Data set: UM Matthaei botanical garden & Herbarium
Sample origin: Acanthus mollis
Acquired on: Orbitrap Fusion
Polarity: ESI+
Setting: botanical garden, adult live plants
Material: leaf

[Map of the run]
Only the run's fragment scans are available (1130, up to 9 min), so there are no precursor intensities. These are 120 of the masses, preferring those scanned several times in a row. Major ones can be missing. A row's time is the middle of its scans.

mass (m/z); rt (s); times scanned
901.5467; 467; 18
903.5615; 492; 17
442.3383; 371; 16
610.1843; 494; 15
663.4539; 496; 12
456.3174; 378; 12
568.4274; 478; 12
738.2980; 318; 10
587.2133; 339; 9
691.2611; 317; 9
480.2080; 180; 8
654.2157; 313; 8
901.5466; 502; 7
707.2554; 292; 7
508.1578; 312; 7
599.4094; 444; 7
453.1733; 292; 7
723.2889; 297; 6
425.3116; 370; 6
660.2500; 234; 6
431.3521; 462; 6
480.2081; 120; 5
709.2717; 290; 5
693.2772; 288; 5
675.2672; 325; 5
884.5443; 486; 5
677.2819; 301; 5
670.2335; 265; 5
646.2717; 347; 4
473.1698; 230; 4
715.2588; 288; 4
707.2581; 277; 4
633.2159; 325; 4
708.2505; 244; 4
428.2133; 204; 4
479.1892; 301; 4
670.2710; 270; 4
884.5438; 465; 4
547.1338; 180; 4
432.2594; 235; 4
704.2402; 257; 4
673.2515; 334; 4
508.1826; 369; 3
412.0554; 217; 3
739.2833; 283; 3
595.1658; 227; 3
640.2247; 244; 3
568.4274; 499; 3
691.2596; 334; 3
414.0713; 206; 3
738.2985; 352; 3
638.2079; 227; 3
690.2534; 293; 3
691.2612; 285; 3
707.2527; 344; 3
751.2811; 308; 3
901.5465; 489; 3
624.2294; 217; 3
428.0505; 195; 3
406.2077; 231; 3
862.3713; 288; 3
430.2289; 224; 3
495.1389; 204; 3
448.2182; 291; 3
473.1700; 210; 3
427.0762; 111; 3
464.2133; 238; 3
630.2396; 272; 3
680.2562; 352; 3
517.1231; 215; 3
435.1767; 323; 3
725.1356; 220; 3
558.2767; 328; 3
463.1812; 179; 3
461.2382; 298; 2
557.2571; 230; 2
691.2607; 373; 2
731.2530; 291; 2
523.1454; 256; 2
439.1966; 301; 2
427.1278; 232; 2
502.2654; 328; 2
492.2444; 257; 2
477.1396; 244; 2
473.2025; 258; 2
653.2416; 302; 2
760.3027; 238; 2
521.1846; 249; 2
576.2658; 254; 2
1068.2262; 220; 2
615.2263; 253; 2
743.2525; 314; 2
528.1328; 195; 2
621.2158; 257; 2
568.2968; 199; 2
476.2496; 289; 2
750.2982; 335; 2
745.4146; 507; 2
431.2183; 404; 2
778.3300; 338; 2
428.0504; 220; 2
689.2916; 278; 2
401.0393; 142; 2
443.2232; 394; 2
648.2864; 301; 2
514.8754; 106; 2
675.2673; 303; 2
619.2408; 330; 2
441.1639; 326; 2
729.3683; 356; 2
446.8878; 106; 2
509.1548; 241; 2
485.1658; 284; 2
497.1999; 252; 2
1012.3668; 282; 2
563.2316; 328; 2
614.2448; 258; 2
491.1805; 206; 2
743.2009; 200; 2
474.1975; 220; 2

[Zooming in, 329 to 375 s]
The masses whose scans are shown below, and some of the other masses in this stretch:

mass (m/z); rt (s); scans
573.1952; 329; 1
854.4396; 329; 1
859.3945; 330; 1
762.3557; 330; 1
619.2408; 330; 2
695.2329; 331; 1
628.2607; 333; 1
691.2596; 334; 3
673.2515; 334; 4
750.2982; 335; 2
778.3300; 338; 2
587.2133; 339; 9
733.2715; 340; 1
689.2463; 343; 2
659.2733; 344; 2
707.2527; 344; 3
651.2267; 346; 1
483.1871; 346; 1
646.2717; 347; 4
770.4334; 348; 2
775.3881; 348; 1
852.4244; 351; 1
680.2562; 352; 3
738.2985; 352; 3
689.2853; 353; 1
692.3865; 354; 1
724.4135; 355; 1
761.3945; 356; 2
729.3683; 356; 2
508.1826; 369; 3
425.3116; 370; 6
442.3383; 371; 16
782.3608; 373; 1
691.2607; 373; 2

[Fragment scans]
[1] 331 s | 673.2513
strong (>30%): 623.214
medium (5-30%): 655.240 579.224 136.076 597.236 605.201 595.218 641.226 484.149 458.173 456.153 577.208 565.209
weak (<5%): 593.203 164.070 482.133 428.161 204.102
C35H37N4O10+; most likely C35H36N4O10 as [M+H]+. No structure assigned. A better scan would help confirm this. Confidence 0.89.
Annotated peaks:
  655.240 = C35H35N4O9+ (H2O lost)
  641.226 = C34H33N4O9+ (CH4O lost)
  623.214 = C34H31N4O8+
  605.201 = C31H31N3O10+•
  597.236 = C33H33N4O7+ (C2H4O3 lost)
  595.218 = C33H31N4O7+ (C2H6O3 lost)
  593.203 = C33H29N4O7+
  458.173 = C26H24N3O5+
  136.076 = C8H10NO+

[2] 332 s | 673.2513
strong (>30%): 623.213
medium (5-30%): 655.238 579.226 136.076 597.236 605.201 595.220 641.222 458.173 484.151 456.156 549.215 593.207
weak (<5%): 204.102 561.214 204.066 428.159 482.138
C35H37N4O10+; most likely C35H36N4O10 as [M+H]+. No structure assigned. A better scan would help confirm this. Confidence 0.87.
Annotated peaks:
  623.213 = C34H31N4O8+
  605.201 = C31H31N3O10+•
  597.236 = C33H33N4O7+ (C2H4O3 lost)
  595.220 = C33H31N4O7+ (C2H6O3 lost)
  579.226 = C33H31N4O6+ (C2H6O4 lost)
  549.215 = C32H29N4O5+
  484.151 = C27H22N3O6+
  458.173 = C26H24N3O5+
  456.156 = C26H22N3O5+
  204.102 = C12H14NO2+
  204.066 = C11H10NO3+
  136.076 = C8H10NO+

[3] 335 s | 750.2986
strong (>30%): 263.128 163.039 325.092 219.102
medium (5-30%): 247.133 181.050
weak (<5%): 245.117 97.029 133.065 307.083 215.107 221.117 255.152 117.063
C36H48NO16+; most likely C36H44O16 as [M+NH4]+. No structure assigned. Confidence 0.79.
Annotated peaks:
  325.092 = C15H17O8+
  263.128 = C15H19O4+
  247.133 = C15H19O3+
  245.117 = C15H17O3+
  219.102 = C13H15O3+
  181.050 = C9H9O4+
  163.039 = C9H7O3+

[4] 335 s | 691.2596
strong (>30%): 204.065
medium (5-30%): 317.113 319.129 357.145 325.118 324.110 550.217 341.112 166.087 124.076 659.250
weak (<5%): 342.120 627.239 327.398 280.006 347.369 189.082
Tentative composition C32H44NaO15+. Another ion of the same compound would help confirm this. Some main peaks are unassigned, so the spectrum may be mixed.

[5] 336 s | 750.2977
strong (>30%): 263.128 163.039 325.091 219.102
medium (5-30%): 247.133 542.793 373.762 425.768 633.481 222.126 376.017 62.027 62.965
C36H48NO16+; most likely C36H44O16 as [M+NH4]+. No structure assigned. Confidence 0.78.
Annotated peaks:
  263.128 = C15H19O4+
  247.133 = C15H19O3+
  219.102 = C13H15O3+
  163.039 = C9H7O3+

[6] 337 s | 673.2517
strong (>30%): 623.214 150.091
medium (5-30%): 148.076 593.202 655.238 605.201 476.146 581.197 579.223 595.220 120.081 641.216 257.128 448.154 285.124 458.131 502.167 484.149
C35H37N4O10+; most likely C35H36N4O10 as [M+H]+. No structure assigned. A better scan would help confirm this. Confidence 0.76.
Annotated peaks:
  623.214 = C34H31N4O8+
  605.201 = C31H31N3O10+•
  595.220 = C33H31N4O7+ (C2H6O3 lost)
  593.202 = C30H31N3O10+•
  502.167 = C32H24NO5+
  476.146 = C25H22N3O7+
  285.124 = C16H17N2O3+
  150.091 = C9H12NO+
  148.076 = C9H10NO+
  120.081 = C8H10N+

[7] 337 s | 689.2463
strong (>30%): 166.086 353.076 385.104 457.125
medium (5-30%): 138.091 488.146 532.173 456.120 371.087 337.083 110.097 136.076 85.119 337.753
C35H37N4O11+; most likely C35H36N4O11 as [M+H]+. No structure assigned. A better scan would help confirm this. Confidence 0.81.
Annotated peaks:
  532.173 = C28H26N3O8+
  488.146 = C26H22N3O7+
  457.125 = C22H21N2O9+
  456.120 = C25H18N3O6+
  385.104 = C19H17N2O7+
  337.083 = C18H13N2O5+
  166.086 = C9H12NO2+
  138.091 = C8H12NO+
  136.076 = C8H10NO+
  110.097 = C7H12N+

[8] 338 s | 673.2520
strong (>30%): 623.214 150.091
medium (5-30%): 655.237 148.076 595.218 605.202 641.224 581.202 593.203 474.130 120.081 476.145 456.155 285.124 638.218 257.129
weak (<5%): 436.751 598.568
C35H37N4O10+; most likely C35H36N4O10 as [M+H]+. No structure assigned. A better scan would help confirm this. Confidence 0.78.
Annotated peaks:
  641.224 = C34H33N4O9+ (CH4O lost)
  623.214 = C34H31N4O8+
  593.203 = C33H29N4O7+
  476.145 = C25H22N3O7+
  474.130 = C25H20N3O7+
  456.155 = C26H22N3O5+
  285.124 = C16H17N2O3+
  257.129 = C15H17N2O2+
  150.091 = C9H12NO+
  148.076 = C9H10NO+
  120.081 = C8H10N+

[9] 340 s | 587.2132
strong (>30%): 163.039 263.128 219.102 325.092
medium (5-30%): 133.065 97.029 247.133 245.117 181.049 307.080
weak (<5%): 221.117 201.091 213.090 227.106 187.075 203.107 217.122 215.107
Ion formula C30H35O12+; adduct and structure open. Confidence 0.99.
Annotated peaks:
  325.092 = C15H17O8+
  263.128 = C15H19O4+
  247.133 = C15H19O3+
  245.117 = C15H17O3+
  221.117 = C13H17O3+
  219.102 = C13H15O3+
  201.091 = C13H13O2+
  181.049 = C9H9O4+
  163.039 = C9H7O3+
  133.065 = C9H9O+
  97.029 = C5H5O2+
Candidates for C30H34O12 [M+H]+, with the chance of each:
  C=C1CC(O)C2C(=C)C(=O)OC2C2C(=C)C(OC3OC(CO)C(OC(=O)C=Cc4ccc(O)c(O)c4)C(O)C3O)CC12 (0.11)
  C=C1CC(O)C2C(=C)C(=O)OC2C2C(=C)C(OC3OC(CO)C(O)C(OC(=O)C=Cc4ccc(O)c(O)c4)C3O)CC12 (0.09)
  something else (0.80)

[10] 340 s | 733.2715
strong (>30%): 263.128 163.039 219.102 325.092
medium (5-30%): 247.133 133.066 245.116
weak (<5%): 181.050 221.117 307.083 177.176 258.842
Tentative composition C36H45O16+. Confidence 0.78.
Annotated peaks:
  325.092 = C15H17O8+
  263.128 = C15H19O4+
  247.133 = C15H19O3+
  219.102 = C13H15O3+
  181.050 = C9H9O4+
  163.039 = C9H7O3+
  133.066 = C9H9O+

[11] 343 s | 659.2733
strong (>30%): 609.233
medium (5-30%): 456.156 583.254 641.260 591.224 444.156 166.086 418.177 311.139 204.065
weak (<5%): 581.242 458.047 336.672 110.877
Tentative formulas, best first: C35H39N4O9+, score 0.11.

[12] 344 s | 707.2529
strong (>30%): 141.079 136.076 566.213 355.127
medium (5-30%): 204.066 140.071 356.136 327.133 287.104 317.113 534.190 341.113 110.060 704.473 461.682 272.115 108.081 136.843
By mass alone: 140.071 C7H10NO2+, 136.076 C8H10NO+, 110.060 C6H8NO+, 108.081 C7H10N+. Possible markers: 136.076 (tyrosine immonium).

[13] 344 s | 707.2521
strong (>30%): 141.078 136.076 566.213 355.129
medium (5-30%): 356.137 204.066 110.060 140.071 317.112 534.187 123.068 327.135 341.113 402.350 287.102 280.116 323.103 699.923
By mass alone: 140.071 C7H10NO2+, 136.076 C8H10NO+, 110.060 C6H8NO+. Possible markers: 136.076 (tyrosine immonium).

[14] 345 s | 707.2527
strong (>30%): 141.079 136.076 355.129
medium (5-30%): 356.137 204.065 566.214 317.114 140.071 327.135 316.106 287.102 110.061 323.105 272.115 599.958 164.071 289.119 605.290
By mass alone: 140.071 C7H10NO2+, 136.076 C8H10NO+, 110.061 C6H8NO+. Possible markers: 136.076 (tyrosine immonium).

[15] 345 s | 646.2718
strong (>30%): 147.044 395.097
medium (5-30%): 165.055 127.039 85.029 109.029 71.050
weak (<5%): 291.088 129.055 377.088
C29H44NO15+; most likely C29H40O15 as [M+NH4]+. No structure assigned. Confidence 0.96.
Annotated peaks:
  395.097 = C18H19O10+
  165.055 = C9H9O3+
  147.044 = C9H7O2+
  127.039 = C6H7O3+
  109.029 = C6H5O2+
  85.029 = C4H5O2+
  71.050 = C4H7O+

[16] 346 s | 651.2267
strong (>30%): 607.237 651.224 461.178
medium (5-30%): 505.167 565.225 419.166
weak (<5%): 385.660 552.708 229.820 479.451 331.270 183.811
Appears at about the same time as scan 15, and the two masses fit one molecule, C29H40O15, as [M+NH4]+ there and [M+Na]+ here. That would make the ion C29H40NaO15+.
Annotated peaks:
  651.224 = precursor
  607.237 = C28H40NaO13+ (CO2 lost)
  565.225 = C26H38NaO12+ (C3H2O3 lost)
  461.178 = C22H30NaO9+

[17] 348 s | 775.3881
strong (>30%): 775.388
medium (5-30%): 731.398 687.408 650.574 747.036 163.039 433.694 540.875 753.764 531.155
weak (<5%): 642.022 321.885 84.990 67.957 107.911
Tentative composition C39H60NaO14+.

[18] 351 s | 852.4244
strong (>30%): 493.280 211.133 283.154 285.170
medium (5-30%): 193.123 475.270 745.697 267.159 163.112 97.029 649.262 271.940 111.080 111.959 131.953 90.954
Tentative composition C39H66NO19+. Confidence 0.74.
Annotated peaks:
  493.280 = C27H41O8+
  475.270 = C27H39O7+
  285.170 = C15H25O5+
  283.154 = C15H23O5+
  267.159 = C15H23O4+
  211.133 = C12H19O3+
  193.123 = C12H17O2+
  163.112 = C11H15O+
  97.029 = C5H5O2+

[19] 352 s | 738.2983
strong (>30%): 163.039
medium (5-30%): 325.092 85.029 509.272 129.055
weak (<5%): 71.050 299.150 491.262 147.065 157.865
C35H48NO16+; most likely C35H44O16 as [M+NH4]+. No structure assigned. Confidence 0.91.
Annotated peaks:
  325.092 = C15H17O8+
  163.039 = C9H7O3+
  129.055 = C6H9O3+
  85.029 = C4H5O2+
  71.050 = C4H7O+

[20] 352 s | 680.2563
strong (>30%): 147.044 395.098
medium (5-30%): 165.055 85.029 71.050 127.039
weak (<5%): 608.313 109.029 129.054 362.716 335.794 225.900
C32H42NO15+; most likely C32H38O15 as [M+NH4]+. No structure assigned. Confidence 0.98.
Annotated peaks:
  395.098 = C18H19O10+
  165.055 = C9H9O3+
  147.044 = C9H7O2+
  127.039 = C6H7O3+
  85.029 = C4H5O2+
  71.050 = C4H7O+

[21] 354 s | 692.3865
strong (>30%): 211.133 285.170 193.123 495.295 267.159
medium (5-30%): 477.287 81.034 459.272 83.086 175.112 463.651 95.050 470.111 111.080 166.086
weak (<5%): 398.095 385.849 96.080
Likely the lipid MGDG 24:4;O4 (C33H54O14, [M+NH4]+). Confidence 0.80.
Annotated peaks:
  495.295 = C27H43O8+
  398.095 = C13H20NO13+
  285.170 = C15H25O5+
  267.159 = C15H23O4+
  211.133 = C12H19O3+
  193.123 = C12H17O2+
  175.112 = C12H15O+
  166.086 = C9H12NO2+
  111.080 = C7H11O+
  95.050 = C6H7O+
  83.086 = C6H11+
  81.034 = C5H5O+

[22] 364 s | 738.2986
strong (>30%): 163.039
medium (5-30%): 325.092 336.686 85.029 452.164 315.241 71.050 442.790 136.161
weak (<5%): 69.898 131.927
C35H48NO16+; most likely C35H44O16 as [M+NH4]+. No structure assigned. Confidence 0.89.
Annotated peaks:
  325.092 = C15H17O8+
  163.039 = C9H7O3+
  85.029 = C4H5O2+
  71.050 = C4H7O+

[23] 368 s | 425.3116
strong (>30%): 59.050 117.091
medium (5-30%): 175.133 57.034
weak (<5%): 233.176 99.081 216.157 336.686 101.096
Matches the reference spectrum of PPG (7). Formula C21H44O8, ion [M+H]+, structure CC(O)COC(C)COC(C)COC(C)COC(C)COC(C)COC(C)CO.
Annotated peaks:
  233.176 = C12H25O4+
  175.133 = C9H19O3+
  117.091 = C6H13O2+
  99.081 = C6H11O+
  59.050 = C3H7O+
  57.034 = C3H5O+

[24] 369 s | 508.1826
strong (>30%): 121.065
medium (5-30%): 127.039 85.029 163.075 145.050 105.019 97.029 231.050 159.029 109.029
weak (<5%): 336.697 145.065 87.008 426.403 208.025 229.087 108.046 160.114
C24H30NO11+; most likely C24H26O11 as [M+NH4]+. No structure assigned. Confidence 0.83.
Annotated peaks:
  231.050 = C9H11O7+
  163.075 = C10H11O2+
  159.029 = C6H7O5+
  145.050 = C6H9O4+
  127.039 = C6H7O3+
  121.065 = C8H9O+
  109.029 = C6H5O2+
  105.019 = C3H5O4+
  97.029 = C5H5O2+
  85.029 = C4H5O2+

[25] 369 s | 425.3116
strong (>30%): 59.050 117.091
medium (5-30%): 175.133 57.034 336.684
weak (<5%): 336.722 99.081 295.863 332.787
Likely PPG (7), CC(O)COC(C)COC(C)COC(C)COC(C)COC(C)COC(C)CO (C21H44O8, [M+H]+). Confidence 0.89. Likely class: Organooxygen compounds.
Annotated peaks:
  175.133 = C9H19O3+
  117.091 = C6H13O2+
  99.081 = C6H11O+
  59.050 = C3H7O+
  57.034 = C3H5O+
Candidates for C21H44O8 [M+H]+, with the chance of each:
  PPG (7), CC(O)COC(C)COC(C)COC(C)COC(C)COC(C)COC(C)CO (0.89)
  something else (0.11)

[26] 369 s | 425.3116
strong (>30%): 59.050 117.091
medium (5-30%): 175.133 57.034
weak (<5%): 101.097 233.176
C21H44O8, seen as [M+H]+; assigned to PPG (7), CC(O)COC(C)COC(C)COC(C)COC(C)COC(C)COC(C)CO. Confidence 0.96.
Annotated peaks:
  175.133 = C9H19O3+
  117.091 = C6H13O2+
  59.050 = C3H7O+
  57.034 = C3H5O+
Candidates for C21H44O8 [M+H]+, with the chance of each:
  PPG (7), CC(O)COC(C)COC(C)COC(C)COC(C)COC(C)COC(C)CO (0.96)
  something else (0.04)

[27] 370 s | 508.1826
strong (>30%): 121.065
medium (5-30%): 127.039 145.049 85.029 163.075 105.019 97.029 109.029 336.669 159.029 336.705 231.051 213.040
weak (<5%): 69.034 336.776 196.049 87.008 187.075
C24H30NO11+; most likely C24H26O11 as [M+NH4]+. No structure assigned. Confidence 0.82.
Annotated peaks:
  231.051 = C9H11O7+
  213.040 = C9H9O6+
  187.075 = C12H11O2+
  163.075 = C10H11O2+
  159.029 = C6H7O5+
  145.049 = C6H9O4+
  127.039 = C6H7O3+
  121.065 = C8H9O+
  109.029 = C6H5O2+
  105.019 = C3H5O4+
  97.029 = C5H5O2+
  87.008 = C3H3O3+
  85.029 = C4H5O2+
  69.034 = C4H5O+

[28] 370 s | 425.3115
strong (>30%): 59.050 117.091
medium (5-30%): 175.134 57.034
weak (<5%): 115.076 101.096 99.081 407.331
PPG (7), C21H44O8, [M+H]+, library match (level 2). SMILES CC(O)COC(C)COC(C)COC(C)COC(C)COC(C)COC(C)CO.
Annotated peaks:
  175.134 = C9H19O3+
  117.091 = C6H13O2+
  115.076 = C6H11O2+
  99.081 = C6H11O+
  59.050 = C3H7O+
  57.034 = C3H5O+

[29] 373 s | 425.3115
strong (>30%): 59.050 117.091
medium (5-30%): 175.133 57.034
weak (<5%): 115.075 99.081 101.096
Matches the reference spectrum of PPG (7). Formula C21H44O8, ion [M+H]+, structure CC(CO)OCC(C)OCC(C)OCC(C)OCC(C)OCC(C)OCC(C)O.
Annotated peaks:
  175.133 = C9H19O3+
  117.091 = C6H13O2+
  115.075 = C6H11O2+
  99.081 = C6H11O+
  59.050 = C3H7O+
  57.034 = C3H5O+

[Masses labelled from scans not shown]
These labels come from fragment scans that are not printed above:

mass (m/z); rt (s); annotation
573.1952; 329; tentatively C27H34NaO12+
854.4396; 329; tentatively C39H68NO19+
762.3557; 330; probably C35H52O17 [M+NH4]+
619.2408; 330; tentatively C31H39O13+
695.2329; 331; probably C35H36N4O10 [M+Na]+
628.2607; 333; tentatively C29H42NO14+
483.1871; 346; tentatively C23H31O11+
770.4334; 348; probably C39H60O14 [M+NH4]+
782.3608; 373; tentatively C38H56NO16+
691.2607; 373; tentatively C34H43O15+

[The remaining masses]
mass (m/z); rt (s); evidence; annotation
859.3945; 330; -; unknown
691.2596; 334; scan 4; tentatively C32H44NaO15+ (the spectrum may be mixed)
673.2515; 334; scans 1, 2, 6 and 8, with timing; probably [M+H]+ of the molecule that gives 695.2329 (C35H36N4O10)
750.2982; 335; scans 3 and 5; probably C36H44O16 [M+NH4]+
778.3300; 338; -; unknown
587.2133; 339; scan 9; C30H35O12+
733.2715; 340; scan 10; tentatively C36H45O16+
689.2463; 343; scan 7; probably C35H36N4O11 [M+H]+
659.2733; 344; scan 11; unknown
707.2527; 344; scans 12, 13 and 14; unknown
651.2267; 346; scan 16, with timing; probably [M+Na]+ of the molecule that gives 646.2717 (C29H40O15)
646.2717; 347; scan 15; probably C29H40O15 [M+NH4]+
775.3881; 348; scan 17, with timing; probably [M+Na]+ of the molecule that gives 770.4334 (C39H60O14)
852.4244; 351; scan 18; tentatively C39H66NO19+
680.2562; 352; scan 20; probably C32H38O15 [M+NH4]+
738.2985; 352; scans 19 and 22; probably C35H44O16 [M+NH4]+
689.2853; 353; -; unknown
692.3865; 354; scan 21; likely MGDG 24:4;O4, C33H54O14 [M+NH4]+
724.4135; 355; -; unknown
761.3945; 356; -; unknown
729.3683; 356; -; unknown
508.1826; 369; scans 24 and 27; probably C24H26O11 [M+NH4]+
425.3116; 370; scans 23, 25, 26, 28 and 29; putatively PPG (7), C21H44O8 [M+H]+, usually a lab contaminant
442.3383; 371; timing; probably [M+NH4]+ of the molecule that gives 425.3116 (putatively PPG (7)), usually a lab contaminant

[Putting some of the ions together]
- At 331 s, 2 masses probably come from one molecule, C35H36N4O10: 695.2329 [M+Na]+ and 673.2515 [M+H]+.
- At 347 s, 2 masses probably come from one molecule, C29H40O15: 646.2717 [M+NH4]+ and 651.2267 [M+Na]+.
- At 348 s, 2 masses probably come from one molecule, C39H60O14: 770.4334 [M+NH4]+ and 775.3881 [M+Na]+.
- At 370 s, 2 masses probably come from one molecule, putatively PPG (7) (C21H44O8), usually a lab contaminant: 425.3116 [M+H]+ and 442.3383 [M+NH4]+.